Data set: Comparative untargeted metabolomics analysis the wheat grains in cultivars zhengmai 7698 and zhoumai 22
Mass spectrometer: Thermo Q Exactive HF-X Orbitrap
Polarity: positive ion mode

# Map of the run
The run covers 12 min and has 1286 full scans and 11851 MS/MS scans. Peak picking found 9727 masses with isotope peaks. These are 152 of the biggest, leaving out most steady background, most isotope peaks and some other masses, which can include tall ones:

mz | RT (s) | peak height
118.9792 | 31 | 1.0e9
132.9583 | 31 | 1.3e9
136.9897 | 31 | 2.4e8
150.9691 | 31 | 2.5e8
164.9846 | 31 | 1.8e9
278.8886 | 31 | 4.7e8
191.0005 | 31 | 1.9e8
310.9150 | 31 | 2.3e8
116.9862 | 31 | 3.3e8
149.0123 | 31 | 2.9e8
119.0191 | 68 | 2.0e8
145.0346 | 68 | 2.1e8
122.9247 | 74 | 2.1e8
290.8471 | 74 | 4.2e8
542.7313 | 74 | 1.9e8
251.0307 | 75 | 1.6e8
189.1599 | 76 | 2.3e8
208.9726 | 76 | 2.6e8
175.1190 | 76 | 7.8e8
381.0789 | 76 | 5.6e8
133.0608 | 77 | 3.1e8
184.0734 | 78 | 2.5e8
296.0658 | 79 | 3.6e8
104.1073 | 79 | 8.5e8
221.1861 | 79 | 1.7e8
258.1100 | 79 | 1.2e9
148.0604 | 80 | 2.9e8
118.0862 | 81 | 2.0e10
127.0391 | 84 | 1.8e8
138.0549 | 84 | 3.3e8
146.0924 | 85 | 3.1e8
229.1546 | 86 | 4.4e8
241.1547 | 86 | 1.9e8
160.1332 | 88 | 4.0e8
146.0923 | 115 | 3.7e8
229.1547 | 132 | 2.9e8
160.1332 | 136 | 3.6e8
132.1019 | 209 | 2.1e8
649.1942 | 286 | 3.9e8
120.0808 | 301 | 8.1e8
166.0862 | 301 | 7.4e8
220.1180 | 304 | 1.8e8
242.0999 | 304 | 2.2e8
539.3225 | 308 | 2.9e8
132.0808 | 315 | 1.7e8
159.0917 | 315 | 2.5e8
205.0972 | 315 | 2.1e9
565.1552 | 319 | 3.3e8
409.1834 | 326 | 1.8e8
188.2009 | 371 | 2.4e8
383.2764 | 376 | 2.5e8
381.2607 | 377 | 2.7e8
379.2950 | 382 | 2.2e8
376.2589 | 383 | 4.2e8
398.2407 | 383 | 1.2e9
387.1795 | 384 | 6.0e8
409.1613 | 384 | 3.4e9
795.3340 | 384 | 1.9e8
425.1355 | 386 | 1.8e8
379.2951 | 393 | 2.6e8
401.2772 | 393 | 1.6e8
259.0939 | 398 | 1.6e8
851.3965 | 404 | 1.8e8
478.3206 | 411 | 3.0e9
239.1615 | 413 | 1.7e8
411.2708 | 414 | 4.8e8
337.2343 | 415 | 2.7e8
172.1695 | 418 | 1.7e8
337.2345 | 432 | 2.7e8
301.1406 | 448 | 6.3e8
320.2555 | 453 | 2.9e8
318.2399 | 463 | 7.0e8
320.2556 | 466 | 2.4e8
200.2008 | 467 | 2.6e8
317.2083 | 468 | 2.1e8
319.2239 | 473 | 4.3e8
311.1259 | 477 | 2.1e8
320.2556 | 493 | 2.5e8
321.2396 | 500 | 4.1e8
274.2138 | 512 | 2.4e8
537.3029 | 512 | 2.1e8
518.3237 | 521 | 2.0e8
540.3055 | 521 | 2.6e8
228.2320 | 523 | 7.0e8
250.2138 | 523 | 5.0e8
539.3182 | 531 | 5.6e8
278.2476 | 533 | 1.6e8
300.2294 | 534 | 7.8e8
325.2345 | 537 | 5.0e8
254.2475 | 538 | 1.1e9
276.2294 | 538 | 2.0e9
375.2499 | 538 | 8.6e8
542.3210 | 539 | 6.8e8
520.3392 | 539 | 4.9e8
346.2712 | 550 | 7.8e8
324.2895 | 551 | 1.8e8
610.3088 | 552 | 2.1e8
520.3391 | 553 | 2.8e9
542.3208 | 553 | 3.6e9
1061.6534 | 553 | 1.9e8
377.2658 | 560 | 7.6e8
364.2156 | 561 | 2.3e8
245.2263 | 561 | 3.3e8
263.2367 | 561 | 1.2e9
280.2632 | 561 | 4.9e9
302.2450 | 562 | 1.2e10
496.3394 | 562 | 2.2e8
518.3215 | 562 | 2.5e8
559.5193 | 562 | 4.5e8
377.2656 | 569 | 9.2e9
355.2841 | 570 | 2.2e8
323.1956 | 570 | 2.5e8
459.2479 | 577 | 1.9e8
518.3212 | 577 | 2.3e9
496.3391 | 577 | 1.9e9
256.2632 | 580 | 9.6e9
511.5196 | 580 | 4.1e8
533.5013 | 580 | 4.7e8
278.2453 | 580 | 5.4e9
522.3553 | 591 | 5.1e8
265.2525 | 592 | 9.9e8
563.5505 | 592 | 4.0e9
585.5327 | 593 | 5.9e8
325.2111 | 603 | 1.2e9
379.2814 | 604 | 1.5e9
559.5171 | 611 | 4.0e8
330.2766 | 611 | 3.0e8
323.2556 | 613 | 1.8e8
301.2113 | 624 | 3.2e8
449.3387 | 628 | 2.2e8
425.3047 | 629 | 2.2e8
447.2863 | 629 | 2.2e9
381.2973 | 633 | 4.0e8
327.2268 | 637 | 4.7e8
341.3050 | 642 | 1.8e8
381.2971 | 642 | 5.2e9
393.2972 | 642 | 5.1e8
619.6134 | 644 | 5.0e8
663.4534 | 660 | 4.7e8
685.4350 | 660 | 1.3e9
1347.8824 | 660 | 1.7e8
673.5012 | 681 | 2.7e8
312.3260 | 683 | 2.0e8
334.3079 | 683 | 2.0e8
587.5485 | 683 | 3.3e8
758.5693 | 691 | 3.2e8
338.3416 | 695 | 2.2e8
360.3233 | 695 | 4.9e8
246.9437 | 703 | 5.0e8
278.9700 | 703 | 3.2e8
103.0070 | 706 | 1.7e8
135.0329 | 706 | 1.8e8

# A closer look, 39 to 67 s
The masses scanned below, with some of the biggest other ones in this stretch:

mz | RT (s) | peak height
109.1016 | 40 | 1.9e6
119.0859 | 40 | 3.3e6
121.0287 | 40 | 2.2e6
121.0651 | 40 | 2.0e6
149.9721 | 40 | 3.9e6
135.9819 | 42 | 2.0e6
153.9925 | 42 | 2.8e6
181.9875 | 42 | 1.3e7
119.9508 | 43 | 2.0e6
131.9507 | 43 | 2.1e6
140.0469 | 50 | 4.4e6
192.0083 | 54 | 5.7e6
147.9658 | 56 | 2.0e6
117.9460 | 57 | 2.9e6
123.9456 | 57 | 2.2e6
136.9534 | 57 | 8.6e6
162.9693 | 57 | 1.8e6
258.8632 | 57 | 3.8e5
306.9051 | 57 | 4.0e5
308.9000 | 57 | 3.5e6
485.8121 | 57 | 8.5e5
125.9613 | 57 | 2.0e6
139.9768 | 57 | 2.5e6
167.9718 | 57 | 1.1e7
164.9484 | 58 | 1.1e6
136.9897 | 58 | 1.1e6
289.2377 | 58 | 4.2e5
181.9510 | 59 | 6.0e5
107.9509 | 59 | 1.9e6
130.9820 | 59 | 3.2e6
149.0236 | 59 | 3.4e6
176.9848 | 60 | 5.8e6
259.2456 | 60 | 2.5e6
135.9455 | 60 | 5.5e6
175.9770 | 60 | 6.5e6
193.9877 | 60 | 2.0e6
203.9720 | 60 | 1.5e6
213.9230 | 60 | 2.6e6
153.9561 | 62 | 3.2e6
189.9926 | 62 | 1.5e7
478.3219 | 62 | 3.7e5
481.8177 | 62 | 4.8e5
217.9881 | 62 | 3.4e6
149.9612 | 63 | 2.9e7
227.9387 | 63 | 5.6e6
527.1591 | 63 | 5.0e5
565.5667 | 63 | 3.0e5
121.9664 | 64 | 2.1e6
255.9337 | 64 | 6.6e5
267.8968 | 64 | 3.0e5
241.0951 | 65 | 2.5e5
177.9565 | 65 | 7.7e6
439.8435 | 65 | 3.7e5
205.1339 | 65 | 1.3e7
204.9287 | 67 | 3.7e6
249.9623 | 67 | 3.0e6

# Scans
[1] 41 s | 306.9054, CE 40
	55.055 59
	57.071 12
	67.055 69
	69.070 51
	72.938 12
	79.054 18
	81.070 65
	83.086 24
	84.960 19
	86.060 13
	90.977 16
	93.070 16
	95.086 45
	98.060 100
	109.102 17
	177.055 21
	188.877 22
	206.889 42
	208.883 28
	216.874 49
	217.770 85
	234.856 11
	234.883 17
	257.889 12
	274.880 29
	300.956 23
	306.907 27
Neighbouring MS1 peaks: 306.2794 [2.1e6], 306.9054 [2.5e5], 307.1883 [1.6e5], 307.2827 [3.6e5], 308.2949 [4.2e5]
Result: Small ions: 98.060 C5H8NO+, 95.086 C7H11+, 93.070 C7H9+, 86.060 C4H8NO+, 83.086 C6H11+, 81.070 C6H9+, 79.054 C6H7+, 69.070 C5H9+, 67.055 C5H7+, 57.071 C4H9+, 55.055 C4H7+. The spectrum may be mixed.

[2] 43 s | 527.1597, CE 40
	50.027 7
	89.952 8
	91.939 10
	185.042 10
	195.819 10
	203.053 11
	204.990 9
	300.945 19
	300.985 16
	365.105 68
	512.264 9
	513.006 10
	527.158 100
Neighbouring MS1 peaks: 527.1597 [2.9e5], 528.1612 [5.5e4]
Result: Composition C18H32NaO16+; not identified further. (p = 0.94). Likely class: Organooxygen compounds.
Peak formulas, by exact mass: 527.158 precursor; 365.105 C12H22NaO11+; 203.053 C6H12NaO6+; 185.042 C6H10NaO5+

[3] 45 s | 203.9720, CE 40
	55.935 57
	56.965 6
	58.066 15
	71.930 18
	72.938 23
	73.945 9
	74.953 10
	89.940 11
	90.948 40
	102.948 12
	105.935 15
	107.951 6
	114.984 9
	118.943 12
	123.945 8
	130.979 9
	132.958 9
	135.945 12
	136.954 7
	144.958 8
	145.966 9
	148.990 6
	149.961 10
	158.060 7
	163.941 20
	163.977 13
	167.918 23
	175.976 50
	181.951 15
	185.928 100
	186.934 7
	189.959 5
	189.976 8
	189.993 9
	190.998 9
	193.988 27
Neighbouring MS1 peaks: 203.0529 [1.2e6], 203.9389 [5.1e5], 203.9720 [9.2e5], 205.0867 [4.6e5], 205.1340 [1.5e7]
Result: Likely inorganic or metal-containing ion. (p = 0.80) The spectrum may be mixed.

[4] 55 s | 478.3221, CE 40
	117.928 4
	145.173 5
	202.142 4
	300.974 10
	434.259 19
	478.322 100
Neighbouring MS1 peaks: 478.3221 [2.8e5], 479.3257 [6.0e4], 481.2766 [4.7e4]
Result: [M+H]+ of C33H39N3; best candidate, uncertain: CCN=C1C=CC(=C(c2ccc(N(CC)CC)cc2)c2ccc(N(CC)CC)cc2)c2ccccc21.

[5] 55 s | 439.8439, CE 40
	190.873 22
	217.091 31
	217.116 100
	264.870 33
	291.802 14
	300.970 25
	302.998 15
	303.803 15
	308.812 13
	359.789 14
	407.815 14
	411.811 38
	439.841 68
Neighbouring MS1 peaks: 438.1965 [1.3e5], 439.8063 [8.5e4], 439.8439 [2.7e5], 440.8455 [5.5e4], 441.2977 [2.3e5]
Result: Likely inorganic or metal-containing ion. (p = 0.65)

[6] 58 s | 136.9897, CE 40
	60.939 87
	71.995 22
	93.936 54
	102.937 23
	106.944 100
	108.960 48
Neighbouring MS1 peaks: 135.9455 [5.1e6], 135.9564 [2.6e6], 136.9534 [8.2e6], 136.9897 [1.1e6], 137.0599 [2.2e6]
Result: Likely inorganic or metal-containing ion. (p = 0.80) The spectrum may be mixed.

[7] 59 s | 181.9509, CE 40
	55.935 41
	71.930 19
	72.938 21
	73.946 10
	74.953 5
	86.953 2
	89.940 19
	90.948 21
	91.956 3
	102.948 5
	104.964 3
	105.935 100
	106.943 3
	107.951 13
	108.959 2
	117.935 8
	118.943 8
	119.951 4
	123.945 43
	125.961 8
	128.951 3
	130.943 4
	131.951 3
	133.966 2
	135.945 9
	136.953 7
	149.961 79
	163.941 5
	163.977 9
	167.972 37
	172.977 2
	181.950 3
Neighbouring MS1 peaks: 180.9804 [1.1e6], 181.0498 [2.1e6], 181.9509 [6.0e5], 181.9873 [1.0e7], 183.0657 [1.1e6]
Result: Likely inorganic or metal-containing ion. (p = 0.80) The spectrum may be mixed.

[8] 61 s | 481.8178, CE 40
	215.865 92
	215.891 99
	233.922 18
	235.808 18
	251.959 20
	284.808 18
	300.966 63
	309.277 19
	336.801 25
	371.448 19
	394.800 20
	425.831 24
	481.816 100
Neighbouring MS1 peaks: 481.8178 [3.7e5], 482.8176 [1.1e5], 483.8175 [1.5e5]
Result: Likely inorganic or metal-containing ion. (p = 0.65)

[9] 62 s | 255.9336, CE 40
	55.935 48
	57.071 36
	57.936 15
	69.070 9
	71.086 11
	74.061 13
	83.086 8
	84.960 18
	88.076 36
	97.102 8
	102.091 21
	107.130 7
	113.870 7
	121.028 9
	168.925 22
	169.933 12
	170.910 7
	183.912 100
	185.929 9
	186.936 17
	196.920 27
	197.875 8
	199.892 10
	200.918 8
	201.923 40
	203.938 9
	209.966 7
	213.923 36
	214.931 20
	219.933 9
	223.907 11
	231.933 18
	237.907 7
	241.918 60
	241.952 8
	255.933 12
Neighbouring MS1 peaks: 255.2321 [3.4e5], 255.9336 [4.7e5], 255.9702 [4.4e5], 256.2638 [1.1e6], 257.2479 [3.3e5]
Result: Likely inorganic or metal-containing ion. (p = 0.80) The spectrum may be mixed.

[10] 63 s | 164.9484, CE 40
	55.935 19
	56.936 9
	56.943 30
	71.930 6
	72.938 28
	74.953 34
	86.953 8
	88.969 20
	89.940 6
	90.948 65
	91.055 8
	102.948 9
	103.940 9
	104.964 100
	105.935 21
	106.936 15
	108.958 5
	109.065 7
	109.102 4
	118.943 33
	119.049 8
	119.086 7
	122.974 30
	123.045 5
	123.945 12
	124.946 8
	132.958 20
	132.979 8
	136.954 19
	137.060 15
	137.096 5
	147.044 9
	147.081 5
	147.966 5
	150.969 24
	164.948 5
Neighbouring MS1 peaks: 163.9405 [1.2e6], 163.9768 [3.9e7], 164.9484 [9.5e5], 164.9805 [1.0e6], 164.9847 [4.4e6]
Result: Likely inorganic or metal-containing ion. (p = 0.80) The spectrum may be mixed.

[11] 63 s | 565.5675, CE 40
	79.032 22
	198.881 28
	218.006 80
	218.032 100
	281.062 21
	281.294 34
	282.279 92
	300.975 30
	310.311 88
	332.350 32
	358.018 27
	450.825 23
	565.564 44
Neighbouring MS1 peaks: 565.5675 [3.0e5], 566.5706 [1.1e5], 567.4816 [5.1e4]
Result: Composition C36H73N2O2+; not identified further. This scan alone may not settle the call.

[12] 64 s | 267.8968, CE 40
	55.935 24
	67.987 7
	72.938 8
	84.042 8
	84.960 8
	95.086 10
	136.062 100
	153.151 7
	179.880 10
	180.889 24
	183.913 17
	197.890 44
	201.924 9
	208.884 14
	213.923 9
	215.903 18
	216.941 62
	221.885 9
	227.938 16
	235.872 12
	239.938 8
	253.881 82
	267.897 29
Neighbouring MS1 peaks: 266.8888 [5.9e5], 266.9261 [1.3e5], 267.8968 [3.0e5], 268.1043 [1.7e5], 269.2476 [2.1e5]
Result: Likely inorganic or metal-containing ion. (p = 0.80) The spectrum may be mixed.

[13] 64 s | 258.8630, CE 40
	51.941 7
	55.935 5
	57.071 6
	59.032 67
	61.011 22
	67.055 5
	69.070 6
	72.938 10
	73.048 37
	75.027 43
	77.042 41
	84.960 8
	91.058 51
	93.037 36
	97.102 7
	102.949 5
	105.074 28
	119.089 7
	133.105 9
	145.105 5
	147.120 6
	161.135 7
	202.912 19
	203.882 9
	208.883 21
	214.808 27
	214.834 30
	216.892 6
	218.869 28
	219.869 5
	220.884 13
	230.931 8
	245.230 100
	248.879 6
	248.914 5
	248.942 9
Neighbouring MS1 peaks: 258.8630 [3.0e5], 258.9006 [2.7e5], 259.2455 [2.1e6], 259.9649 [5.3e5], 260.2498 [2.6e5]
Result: Small ions: 57.071 C4H9+. The spectrum may be mixed.

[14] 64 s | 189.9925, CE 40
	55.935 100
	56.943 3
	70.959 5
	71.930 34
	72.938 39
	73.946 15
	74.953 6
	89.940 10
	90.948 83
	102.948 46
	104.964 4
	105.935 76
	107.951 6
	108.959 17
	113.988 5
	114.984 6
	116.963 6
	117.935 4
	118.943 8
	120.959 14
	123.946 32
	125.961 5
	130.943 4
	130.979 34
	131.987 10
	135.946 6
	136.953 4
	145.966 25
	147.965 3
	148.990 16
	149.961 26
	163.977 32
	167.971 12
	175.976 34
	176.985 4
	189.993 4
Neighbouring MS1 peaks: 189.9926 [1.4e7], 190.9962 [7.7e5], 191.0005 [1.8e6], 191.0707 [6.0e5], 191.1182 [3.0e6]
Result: Likely inorganic or metal-containing ion. (p = 0.80)

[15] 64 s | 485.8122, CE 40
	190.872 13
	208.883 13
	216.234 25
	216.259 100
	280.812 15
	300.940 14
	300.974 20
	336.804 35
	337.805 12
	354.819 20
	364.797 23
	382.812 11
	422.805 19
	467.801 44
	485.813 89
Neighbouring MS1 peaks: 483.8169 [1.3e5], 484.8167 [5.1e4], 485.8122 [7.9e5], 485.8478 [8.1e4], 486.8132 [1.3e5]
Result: Likely inorganic or metal-containing ion. (p = 0.65)

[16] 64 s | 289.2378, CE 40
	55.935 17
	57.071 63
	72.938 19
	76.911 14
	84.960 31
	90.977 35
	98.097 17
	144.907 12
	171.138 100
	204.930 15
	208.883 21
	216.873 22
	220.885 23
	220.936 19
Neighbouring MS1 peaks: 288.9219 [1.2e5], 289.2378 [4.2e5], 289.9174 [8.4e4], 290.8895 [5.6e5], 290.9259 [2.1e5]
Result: Likely formula C16H32O4 ([M+H]+, ion C16H33O4+). Much of the strong signal is not assigned to this ion.

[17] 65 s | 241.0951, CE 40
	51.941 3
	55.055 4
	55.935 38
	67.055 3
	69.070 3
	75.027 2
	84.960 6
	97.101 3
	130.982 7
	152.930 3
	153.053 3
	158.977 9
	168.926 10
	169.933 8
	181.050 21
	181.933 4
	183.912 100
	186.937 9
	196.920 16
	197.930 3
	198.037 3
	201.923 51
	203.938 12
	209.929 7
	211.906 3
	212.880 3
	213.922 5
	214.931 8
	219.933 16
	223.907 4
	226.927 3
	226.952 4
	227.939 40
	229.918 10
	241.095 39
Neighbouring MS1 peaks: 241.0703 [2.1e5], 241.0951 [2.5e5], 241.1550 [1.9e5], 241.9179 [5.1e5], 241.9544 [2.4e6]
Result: Likely inorganic or metal-containing ion. (p = 0.80) The spectrum may be mixed.

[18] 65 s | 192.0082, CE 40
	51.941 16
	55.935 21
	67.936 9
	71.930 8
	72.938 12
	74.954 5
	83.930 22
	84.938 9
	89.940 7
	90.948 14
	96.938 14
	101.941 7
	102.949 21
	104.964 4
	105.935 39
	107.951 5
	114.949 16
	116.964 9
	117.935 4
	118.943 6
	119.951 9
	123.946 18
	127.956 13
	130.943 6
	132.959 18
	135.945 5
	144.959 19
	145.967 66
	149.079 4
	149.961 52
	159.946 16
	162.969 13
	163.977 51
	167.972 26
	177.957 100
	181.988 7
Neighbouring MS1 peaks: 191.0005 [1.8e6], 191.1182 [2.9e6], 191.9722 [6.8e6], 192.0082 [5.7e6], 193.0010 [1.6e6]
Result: Likely inorganic or metal-containing ion. (p = 0.80) The spectrum may be mixed.

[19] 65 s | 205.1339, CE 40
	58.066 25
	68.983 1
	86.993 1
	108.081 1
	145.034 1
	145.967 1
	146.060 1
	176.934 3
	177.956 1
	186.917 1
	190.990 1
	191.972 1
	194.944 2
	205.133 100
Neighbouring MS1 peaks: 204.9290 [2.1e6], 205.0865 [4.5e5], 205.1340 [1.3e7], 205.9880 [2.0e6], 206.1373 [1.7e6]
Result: Formula candidates: C12H17N2O+ 0.54. If right, neutral C12H16N2O, [M+H]+. Assuming C12H17N2O+: assigned product ions: 146.060 C9H8NO+, 58.066 C3H8N+.

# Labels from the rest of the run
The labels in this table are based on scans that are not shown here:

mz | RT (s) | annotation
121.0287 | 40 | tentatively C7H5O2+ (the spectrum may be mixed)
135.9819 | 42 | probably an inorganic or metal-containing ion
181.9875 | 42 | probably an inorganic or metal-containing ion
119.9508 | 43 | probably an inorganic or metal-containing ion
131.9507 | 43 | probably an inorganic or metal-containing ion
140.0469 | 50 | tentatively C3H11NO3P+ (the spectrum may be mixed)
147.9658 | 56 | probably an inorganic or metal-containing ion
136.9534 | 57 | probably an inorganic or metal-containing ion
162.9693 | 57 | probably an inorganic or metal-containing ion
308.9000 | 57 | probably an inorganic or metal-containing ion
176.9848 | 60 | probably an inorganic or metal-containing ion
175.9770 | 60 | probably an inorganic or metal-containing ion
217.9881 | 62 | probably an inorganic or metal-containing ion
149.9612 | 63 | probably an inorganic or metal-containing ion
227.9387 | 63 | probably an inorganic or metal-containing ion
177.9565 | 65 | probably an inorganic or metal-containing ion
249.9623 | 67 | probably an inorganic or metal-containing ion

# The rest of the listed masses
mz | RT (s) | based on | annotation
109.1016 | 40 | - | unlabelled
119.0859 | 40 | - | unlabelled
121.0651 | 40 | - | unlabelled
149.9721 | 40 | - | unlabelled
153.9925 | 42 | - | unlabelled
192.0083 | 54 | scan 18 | probably an inorganic or metal-containing ion
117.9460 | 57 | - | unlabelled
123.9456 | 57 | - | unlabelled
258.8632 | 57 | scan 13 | unlabelled
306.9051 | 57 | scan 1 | unlabelled
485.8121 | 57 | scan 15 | probably an inorganic or metal-containing ion
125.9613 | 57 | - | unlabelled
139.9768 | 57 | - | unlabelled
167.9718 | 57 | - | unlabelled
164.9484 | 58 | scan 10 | probably an inorganic or metal-containing ion
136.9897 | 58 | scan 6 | probably an inorganic or metal-containing ion
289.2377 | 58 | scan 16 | probably C16H32O4 [M+H]+ (the spectrum may be mixed)
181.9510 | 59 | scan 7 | probably an inorganic or metal-containing ion
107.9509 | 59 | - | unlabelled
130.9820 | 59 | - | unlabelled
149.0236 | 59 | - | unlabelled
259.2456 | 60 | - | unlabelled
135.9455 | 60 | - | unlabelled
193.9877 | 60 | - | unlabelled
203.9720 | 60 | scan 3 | probably an inorganic or metal-containing ion
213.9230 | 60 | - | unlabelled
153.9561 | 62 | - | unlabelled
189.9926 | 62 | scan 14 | probably an inorganic or metal-containing ion
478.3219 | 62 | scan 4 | tentatively CCN=C1C=CC(=C(c2ccc(N(CC)CC)cc2)c2ccc(N(CC)CC)cc2)c2ccccc21, C33H39N3 [M+H]+, usually a lab contaminant
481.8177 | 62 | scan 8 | probably an inorganic or metal-containing ion
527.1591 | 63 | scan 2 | C18H32NaO16+
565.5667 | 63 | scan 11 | probably C36H73N2O2+
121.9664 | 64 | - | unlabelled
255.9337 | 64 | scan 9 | probably an inorganic or metal-containing ion
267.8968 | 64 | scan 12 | probably an inorganic or metal-containing ion
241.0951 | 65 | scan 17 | probably an inorganic or metal-containing ion
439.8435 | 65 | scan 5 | probably an inorganic or metal-containing ion
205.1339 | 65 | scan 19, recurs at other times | unlabelled (perhaps background, or a peak's tail)
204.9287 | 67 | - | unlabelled